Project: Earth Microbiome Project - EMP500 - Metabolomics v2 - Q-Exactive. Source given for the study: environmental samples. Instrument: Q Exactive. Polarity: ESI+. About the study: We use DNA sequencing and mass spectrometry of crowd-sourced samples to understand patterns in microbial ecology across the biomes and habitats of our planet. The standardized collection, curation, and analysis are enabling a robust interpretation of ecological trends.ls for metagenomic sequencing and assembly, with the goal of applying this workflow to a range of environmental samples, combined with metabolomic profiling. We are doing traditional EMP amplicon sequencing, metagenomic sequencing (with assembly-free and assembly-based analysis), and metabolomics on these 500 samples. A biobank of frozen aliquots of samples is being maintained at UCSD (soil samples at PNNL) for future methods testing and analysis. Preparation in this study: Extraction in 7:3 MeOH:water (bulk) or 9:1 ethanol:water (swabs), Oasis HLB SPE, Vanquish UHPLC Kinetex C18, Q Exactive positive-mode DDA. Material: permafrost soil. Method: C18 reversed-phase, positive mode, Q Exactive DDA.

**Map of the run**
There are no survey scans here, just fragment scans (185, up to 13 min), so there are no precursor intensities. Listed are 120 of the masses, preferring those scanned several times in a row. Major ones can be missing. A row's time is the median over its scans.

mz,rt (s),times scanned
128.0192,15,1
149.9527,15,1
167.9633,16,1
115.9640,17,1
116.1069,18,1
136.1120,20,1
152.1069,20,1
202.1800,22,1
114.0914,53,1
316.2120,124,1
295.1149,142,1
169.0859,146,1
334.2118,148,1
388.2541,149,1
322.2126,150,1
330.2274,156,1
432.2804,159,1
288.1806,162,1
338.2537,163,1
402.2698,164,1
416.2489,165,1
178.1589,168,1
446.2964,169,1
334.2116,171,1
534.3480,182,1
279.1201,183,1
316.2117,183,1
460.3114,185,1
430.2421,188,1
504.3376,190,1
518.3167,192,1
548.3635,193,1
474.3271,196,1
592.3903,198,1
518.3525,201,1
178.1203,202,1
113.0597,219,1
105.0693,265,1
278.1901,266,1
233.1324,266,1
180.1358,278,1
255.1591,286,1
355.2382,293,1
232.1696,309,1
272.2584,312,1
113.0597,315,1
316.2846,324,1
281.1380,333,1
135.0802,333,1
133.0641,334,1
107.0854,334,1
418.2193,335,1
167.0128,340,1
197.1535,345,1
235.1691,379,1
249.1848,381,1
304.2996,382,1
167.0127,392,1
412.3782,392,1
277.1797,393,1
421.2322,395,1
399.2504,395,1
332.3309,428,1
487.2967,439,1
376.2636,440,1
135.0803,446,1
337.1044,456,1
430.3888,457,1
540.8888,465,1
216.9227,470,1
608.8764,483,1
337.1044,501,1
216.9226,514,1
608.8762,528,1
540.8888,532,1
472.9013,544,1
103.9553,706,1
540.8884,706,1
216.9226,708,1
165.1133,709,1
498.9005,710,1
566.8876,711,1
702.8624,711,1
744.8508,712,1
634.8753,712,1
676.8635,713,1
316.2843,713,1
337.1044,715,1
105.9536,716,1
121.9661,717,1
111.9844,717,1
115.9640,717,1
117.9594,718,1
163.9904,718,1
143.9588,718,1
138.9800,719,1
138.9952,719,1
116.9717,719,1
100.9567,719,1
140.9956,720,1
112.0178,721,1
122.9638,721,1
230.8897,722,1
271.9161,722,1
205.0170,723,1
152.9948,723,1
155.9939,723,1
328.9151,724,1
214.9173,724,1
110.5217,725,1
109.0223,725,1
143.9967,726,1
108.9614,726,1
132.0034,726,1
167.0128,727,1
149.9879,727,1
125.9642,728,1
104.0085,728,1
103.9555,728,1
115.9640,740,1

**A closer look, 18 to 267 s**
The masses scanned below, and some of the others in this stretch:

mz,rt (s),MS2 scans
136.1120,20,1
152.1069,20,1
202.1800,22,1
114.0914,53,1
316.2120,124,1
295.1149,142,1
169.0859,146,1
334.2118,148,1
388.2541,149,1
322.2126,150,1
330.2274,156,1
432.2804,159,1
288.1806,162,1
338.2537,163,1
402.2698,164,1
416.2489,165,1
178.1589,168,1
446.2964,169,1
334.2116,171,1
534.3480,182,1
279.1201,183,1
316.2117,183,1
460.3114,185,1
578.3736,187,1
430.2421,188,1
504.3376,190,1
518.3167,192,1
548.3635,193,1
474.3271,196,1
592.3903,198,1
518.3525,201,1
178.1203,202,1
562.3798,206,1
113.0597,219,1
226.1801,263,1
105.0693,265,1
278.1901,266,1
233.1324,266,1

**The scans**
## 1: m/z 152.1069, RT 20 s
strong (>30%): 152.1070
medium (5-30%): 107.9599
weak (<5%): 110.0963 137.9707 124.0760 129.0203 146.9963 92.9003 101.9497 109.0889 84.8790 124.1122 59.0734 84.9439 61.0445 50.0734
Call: Ion formula probably C9H14NO+.

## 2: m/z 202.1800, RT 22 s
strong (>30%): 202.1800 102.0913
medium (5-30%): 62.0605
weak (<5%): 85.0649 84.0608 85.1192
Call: Likely 4-Hydroxy-1-(2-hydroxyethyl)-2,2,6,6-tetramethylpiperidine, CC1(C)CC(O)CC(C)(C)N1CCO (C11H23NO2, [M+H]+). Class: Piperidines.
Peak assignments: 62.0605: C2H8NO+; 85.0649: C5H9O+; 102.0913: C5H12NO+; 202.1800: precursor
Structure candidates for C11H23NO2 [M+H]+, most likely first: 4-Hydroxy-1-(2-hydroxyethyl)-2,2,6,6-tetramethylpiperidine, CC1(C)CC(O)CC(C)(C)N1CCO 0.78; 1-(2-hydroxyethyl)-2,2,5,6-tetramethylpiperidin-4-ol, CC1C(O)CC(C)(C)N(CCO)C1C 0.04; 1-(2-hydroxyethyl)-2,2,5,5-tetramethylpiperidin-4-ol, CC1(C)CN(CCO)C(C)(C)CC1O 0.04; none of these 0.14

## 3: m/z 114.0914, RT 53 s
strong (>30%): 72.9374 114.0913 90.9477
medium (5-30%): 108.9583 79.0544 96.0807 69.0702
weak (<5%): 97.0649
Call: Ion formula probably C6H12NO+. Much of the strong signal is not assigned to this ion.

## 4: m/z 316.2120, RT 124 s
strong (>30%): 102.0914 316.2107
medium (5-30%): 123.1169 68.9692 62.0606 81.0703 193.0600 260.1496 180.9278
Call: C16H30NO5+; most likely C16H29NO5 as [M+H]+. No structure assigned.
Peak assignments: 62.0606: C2H8NO+; 81.0703: C6H9+; 102.0914: C5H12NO+; 123.1169: C9H15+; 260.1496: C12H22NO5+; 316.2107: precursor
Structure candidates for C16H29NO5 [M+H]+, most likely first: COC(=O)CCC(=O)OCCN1C(C)(C)CC(O)CC1(C)C 0.11; CC1(C)CC(OC(=O)CCCC(=O)O)CC(C)(C)N1CCO (in silico) 0.03; COC(=O)CCC(=O)OC1CC(C)(C)N(CCO)C(C)(C)C1 (in silico) 0.03; none of these 0.83

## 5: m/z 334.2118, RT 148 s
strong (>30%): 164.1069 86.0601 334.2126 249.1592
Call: C18H28N3O3+; most likely C18H27N3O3 as [M+H]+. No structure assigned.
Peak assignments: 86.0601: C4H8NO+; 164.1069: C10H14NO+; 249.1592: C14H21N2O2+; 334.2126: precursor

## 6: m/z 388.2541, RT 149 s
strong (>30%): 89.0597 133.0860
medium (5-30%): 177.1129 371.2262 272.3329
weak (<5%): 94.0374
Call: Likely Octaethylene glycol, OCCOCCOCCOCCOCCOCCOCCOCCO (C16H34O9, [M+NH4]+). Class: Organooxygen compounds.
Peak assignments: 89.0597: C4H9O2+ from *CCOCCO; 133.0860: C6H13O3+ from *CCOCCOCCO; 177.1129: C8H17O4+ from *CCOCCOCCOCCO; 371.2262: C16H35O9+
Structure candidates for C16H34O9 [M+NH4]+, most likely first: Octaethylene glycol, OCCOCCOCCOCCOCCOCCOCCOCCO 0.90; none of these 0.10

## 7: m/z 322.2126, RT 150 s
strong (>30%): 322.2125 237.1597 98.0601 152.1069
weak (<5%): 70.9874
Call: C17H28N3O3+; most likely C17H27N3O3 as [M+H]+. No structure assigned.
Peak assignments: 98.0601: C5H8NO+; 152.1069: C9H14NO+; 237.1597: C13H21N2O2+; 322.2125: precursor

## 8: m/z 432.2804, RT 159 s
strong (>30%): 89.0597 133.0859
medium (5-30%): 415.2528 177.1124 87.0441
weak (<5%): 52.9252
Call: Likely Nonaethylene glycol, OCCOCCOCCOCCOCCOCCOCCOCCOCCO (C18H38O10, [M+NH4]+). Class: Organooxygen compounds.
Peak assignments: 87.0441: C4H7O2+; 89.0597: C4H9O2+ from *CCOCCO; 133.0859: C6H13O3+ from *CCOCCOCCO; 177.1124: C8H17O4+ from *CCOCCOCCOCCO; 415.2528: C18H39O10+
Structure candidates for C18H38O10 [M+NH4]+, most likely first: Nonaethylene glycol, OCCOCCOCCOCCOCCOCCOCCOCCOCCO 0.88; none of these 0.12

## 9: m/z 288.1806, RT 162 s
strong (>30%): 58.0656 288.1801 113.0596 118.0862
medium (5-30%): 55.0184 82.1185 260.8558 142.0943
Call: Ion formula probably C14H26NO5+.
Peak assignments: 55.0184: C3H3O+; 58.0656: C3H8N+; 113.0596: C6H9O2+; 118.0862: C5H12NO2+; 288.1801: precursor

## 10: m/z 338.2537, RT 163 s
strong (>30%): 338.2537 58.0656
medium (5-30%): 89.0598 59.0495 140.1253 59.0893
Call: C16H36NO6+; most likely C16H35NO6 as [M+H]+. No structure assigned.
Peak assignments: 58.0656: C3H8N+; 59.0495: C3H7O+; 89.0598: C4H9O2+; 338.2537: precursor
Structure candidates for C16H35NO6 [M+H]+, most likely first: COCCOCCCN(CCOCCOC)CCOCCOC (in silico) 0.07; CCCOCCOCCOCCOCCOCCOCCNC 0.05; none of these 0.88

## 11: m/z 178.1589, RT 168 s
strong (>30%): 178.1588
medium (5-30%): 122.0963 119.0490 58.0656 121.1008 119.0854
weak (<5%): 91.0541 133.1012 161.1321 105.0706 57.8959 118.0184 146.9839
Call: C12H20N+; most likely C12H19N as [M+H]+. No structure assigned.
Peak assignments: 58.0656: C3H8N+; 91.0541: C7H7+; 105.0706: C8H9+; 119.0854: C9H11+; 121.1008: C9H13+; 122.0963: C8H12N+; 133.1012: C10H13+; 161.1321: C12H17+; 178.1588: precursor

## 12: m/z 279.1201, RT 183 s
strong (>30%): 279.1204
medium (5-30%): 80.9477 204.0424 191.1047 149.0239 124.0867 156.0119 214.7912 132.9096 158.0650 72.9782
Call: Ion formula probably C13H20NaO5+. Another ion of the same compound would help confirm this.

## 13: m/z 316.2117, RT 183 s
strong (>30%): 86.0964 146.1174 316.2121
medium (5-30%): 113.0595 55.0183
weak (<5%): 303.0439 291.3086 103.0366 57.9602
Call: C16H30NO5+; most likely C16H29NO5 as [M+H]+. No structure assigned. A better scan would help confirm this.
Peak assignments: 55.0183: C3H3O+; 86.0964: C5H12N+; 113.0595: C6H9O2+; 146.1174: C7H16NO2+; 316.2121: precursor
Structure candidates for C16H29NO5 [M+H]+, most likely first: CC(C)CC(NC(=O)CCCCCCCCC(=O)O)C(=O)O (in silico) 0.08; CCC(C)C(NC(=O)CCCCCCCCC(=O)O)C(=O)O (in silico) 0.04; none of these 0.88

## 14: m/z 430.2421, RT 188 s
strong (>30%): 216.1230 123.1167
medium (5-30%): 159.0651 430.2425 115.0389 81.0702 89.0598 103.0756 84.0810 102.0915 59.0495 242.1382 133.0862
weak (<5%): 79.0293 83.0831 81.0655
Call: Likely COC(=O)CCC(=O)OCCN1C(C)(C)CC(OC(=O)CCC(=O)OC)CC1(C)C (C21H35NO8, [M+H]+).
Peak assignments: 59.0495: C3H7O+; 81.0702: C6H9+; 84.0810: C5H10N+ tetrahydropyridinium (piperidine type); 89.0598: C4H9O2+ from *CCC(=O)OC; 102.0915: C5H12NO+; 103.0756: C5H11O2+; 115.0389: C5H7O3+ from *C(=O)CCC(=O)OC; 123.1167: C9H15+; 133.0862: C6H13O3+; 159.0651: C7H11O4+ from *CCOC(=O)CCC(=O)OC; 216.1230: C10H18NO4+; 242.1382: C12H20NO4+; 430.2425: precursor
Structure candidates for C21H35NO8 [M+H]+, most likely first: COC(=O)CCC(=O)OCCN1C(C)(C)CC(OC(=O)CCC(=O)OC)CC1(C)C 0.75; none of these 0.25

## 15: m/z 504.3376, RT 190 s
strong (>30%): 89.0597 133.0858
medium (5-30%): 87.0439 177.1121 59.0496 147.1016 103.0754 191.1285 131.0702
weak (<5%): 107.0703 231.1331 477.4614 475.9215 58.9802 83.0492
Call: [M+NH4]+ of C22H46O11; best candidate, uncertain: CCOCCOCCOCCOCCOCCOCCOCCOCCOCCOCCO. Class: Organooxygen compounds.
Peak assignments: 59.0496: C3H7O+; 87.0439: C4H7O2+; 89.0597: C4H9O2+; 103.0754: C5H11O2+; 107.0703: C4H11O3+; 131.0702: C6H11O3+; 133.0858: C6H13O3+; 147.1016: C7H15O3+; 177.1121: C8H17O4+; 191.1285: C9H19O4+
Structure candidates for C22H46O11 [M+NH4]+, most likely first: CCOCCOCCOCCOCCOCCOCCOCCOCCOCCOCCO 0.61; OCCOCCOCCOCCOCCCCOCCOCCOCCOCCOCCO 0.03; none of these 0.36

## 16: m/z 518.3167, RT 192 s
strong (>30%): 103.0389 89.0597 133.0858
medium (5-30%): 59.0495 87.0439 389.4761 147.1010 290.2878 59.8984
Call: C22H48NO12+; most likely C22H44O12 as [M+NH4]+. No structure assigned. Class: Carboxylic acids and derivatives.
Peak assignments: 59.0495: C3H7O+; 87.0439: C4H7O2+; 89.0597: C4H9O2+; 103.0389: C4H7O3+; 133.0858: C6H13O3+; 147.1010: C7H15O3+
Structure candidates for C22H44O12 [M+NH4]+, most likely first: CCOC(=O)COCCOCCOCCOCCOCCOCCOCCOCCOCCO (in silico) 0.20; COC(=O)CCOCCOCCOCCOCCOCCOCCOCCOCCOCCO 0.03; none of these 0.77

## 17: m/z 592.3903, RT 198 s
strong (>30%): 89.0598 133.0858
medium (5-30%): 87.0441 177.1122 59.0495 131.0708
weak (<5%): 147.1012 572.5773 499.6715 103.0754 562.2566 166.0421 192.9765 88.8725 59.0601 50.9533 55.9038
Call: C26H58NO13+; most likely C26H54O13 as [M+NH4]+. No structure assigned. Class: Organooxygen compounds.
Peak assignments: 59.0495: C3H7O+; 87.0441: C4H7O2+; 89.0598: C4H9O2+; 131.0708: C6H11O3+; 133.0858: C6H13O3+; 147.1012: C7H15O3+; 177.1122: C8H17O4+
Structure candidates for C26H54O13 [M+NH4]+, most likely first: CCOCCOCCOCCOCCOCCOCCOCCOCCOCCOCCOCCOCCO 0.16; OCCOCCOCCOCCOCCOCCCCOCCOCCOCCOCCOCCOCCO 0.09; none of these 0.75

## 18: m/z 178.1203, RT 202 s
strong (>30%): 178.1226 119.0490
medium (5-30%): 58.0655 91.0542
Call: C11H16NO+; most likely C11H15NO as [M+H]+. No structure assigned.
Peak assignments: 58.0655: C3H8N+; 91.0542: C7H7+; 119.0490: C8H7O+; 178.1226: precursor

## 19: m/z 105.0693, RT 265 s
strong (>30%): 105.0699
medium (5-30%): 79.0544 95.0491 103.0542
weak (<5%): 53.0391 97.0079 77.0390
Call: The ion is C8H9+.

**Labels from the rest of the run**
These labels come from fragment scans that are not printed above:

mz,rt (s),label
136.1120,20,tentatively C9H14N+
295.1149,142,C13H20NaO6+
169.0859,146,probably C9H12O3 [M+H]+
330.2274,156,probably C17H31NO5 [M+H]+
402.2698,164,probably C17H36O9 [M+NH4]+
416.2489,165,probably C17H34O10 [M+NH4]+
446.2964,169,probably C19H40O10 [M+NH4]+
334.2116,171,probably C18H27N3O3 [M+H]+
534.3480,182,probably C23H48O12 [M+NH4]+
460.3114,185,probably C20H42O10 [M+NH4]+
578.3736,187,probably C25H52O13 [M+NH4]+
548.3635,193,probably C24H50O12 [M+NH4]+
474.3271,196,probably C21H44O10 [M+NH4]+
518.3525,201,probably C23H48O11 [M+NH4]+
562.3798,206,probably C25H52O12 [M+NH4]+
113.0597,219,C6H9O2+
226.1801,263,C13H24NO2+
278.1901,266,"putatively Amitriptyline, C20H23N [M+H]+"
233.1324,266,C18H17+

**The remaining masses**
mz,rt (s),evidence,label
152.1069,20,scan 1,tentatively C9H14NO+
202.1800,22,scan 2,"likely 4-Hydroxy-1-(2-hydroxyethyl)-2,2,6,6-tetramethylpiperidine, C11H23NO2 [M+H]+, usually a lab contaminant"
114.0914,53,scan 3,tentatively C6H12NO+ (the spectrum may be mixed)
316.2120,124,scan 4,probably C16H29NO5 [M+H]+
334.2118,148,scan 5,probably C18H27N3O3 [M+H]+
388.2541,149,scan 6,"likely Octaethylene glycol, C16H34O9 [M+NH4]+, usually a lab contaminant"
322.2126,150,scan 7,probably C17H27N3O3 [M+H]+
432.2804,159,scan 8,"likely Nonaethylene glycol, C18H38O10 [M+NH4]+, usually a lab contaminant"
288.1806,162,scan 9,tentatively C14H26NO5+
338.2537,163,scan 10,probably C16H35NO6 [M+H]+
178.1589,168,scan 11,probably C12H19N [M+H]+
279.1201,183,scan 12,tentatively C13H20NaO5+
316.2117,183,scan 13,probably C16H29NO5 [M+H]+
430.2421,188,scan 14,"likely COC(=O)CCC(=O)OCCN1C(C)(C)CC(OC(=O)CCC(=O)OC)CC1(C)C, C21H35NO8 [M+H]+, usually a lab contaminant"
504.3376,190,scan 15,"tentatively CCOCCOCCOCCOCCOCCOCCOCCOCCOCCOCCO, C22H46O11 [M+NH4]+, usually a lab contaminant"
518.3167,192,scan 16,probably C22H44O12 [M+NH4]+
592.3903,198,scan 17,probably C26H54O13 [M+NH4]+
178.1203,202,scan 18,probably C11H15NO [M+H]+
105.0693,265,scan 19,probably C8H9+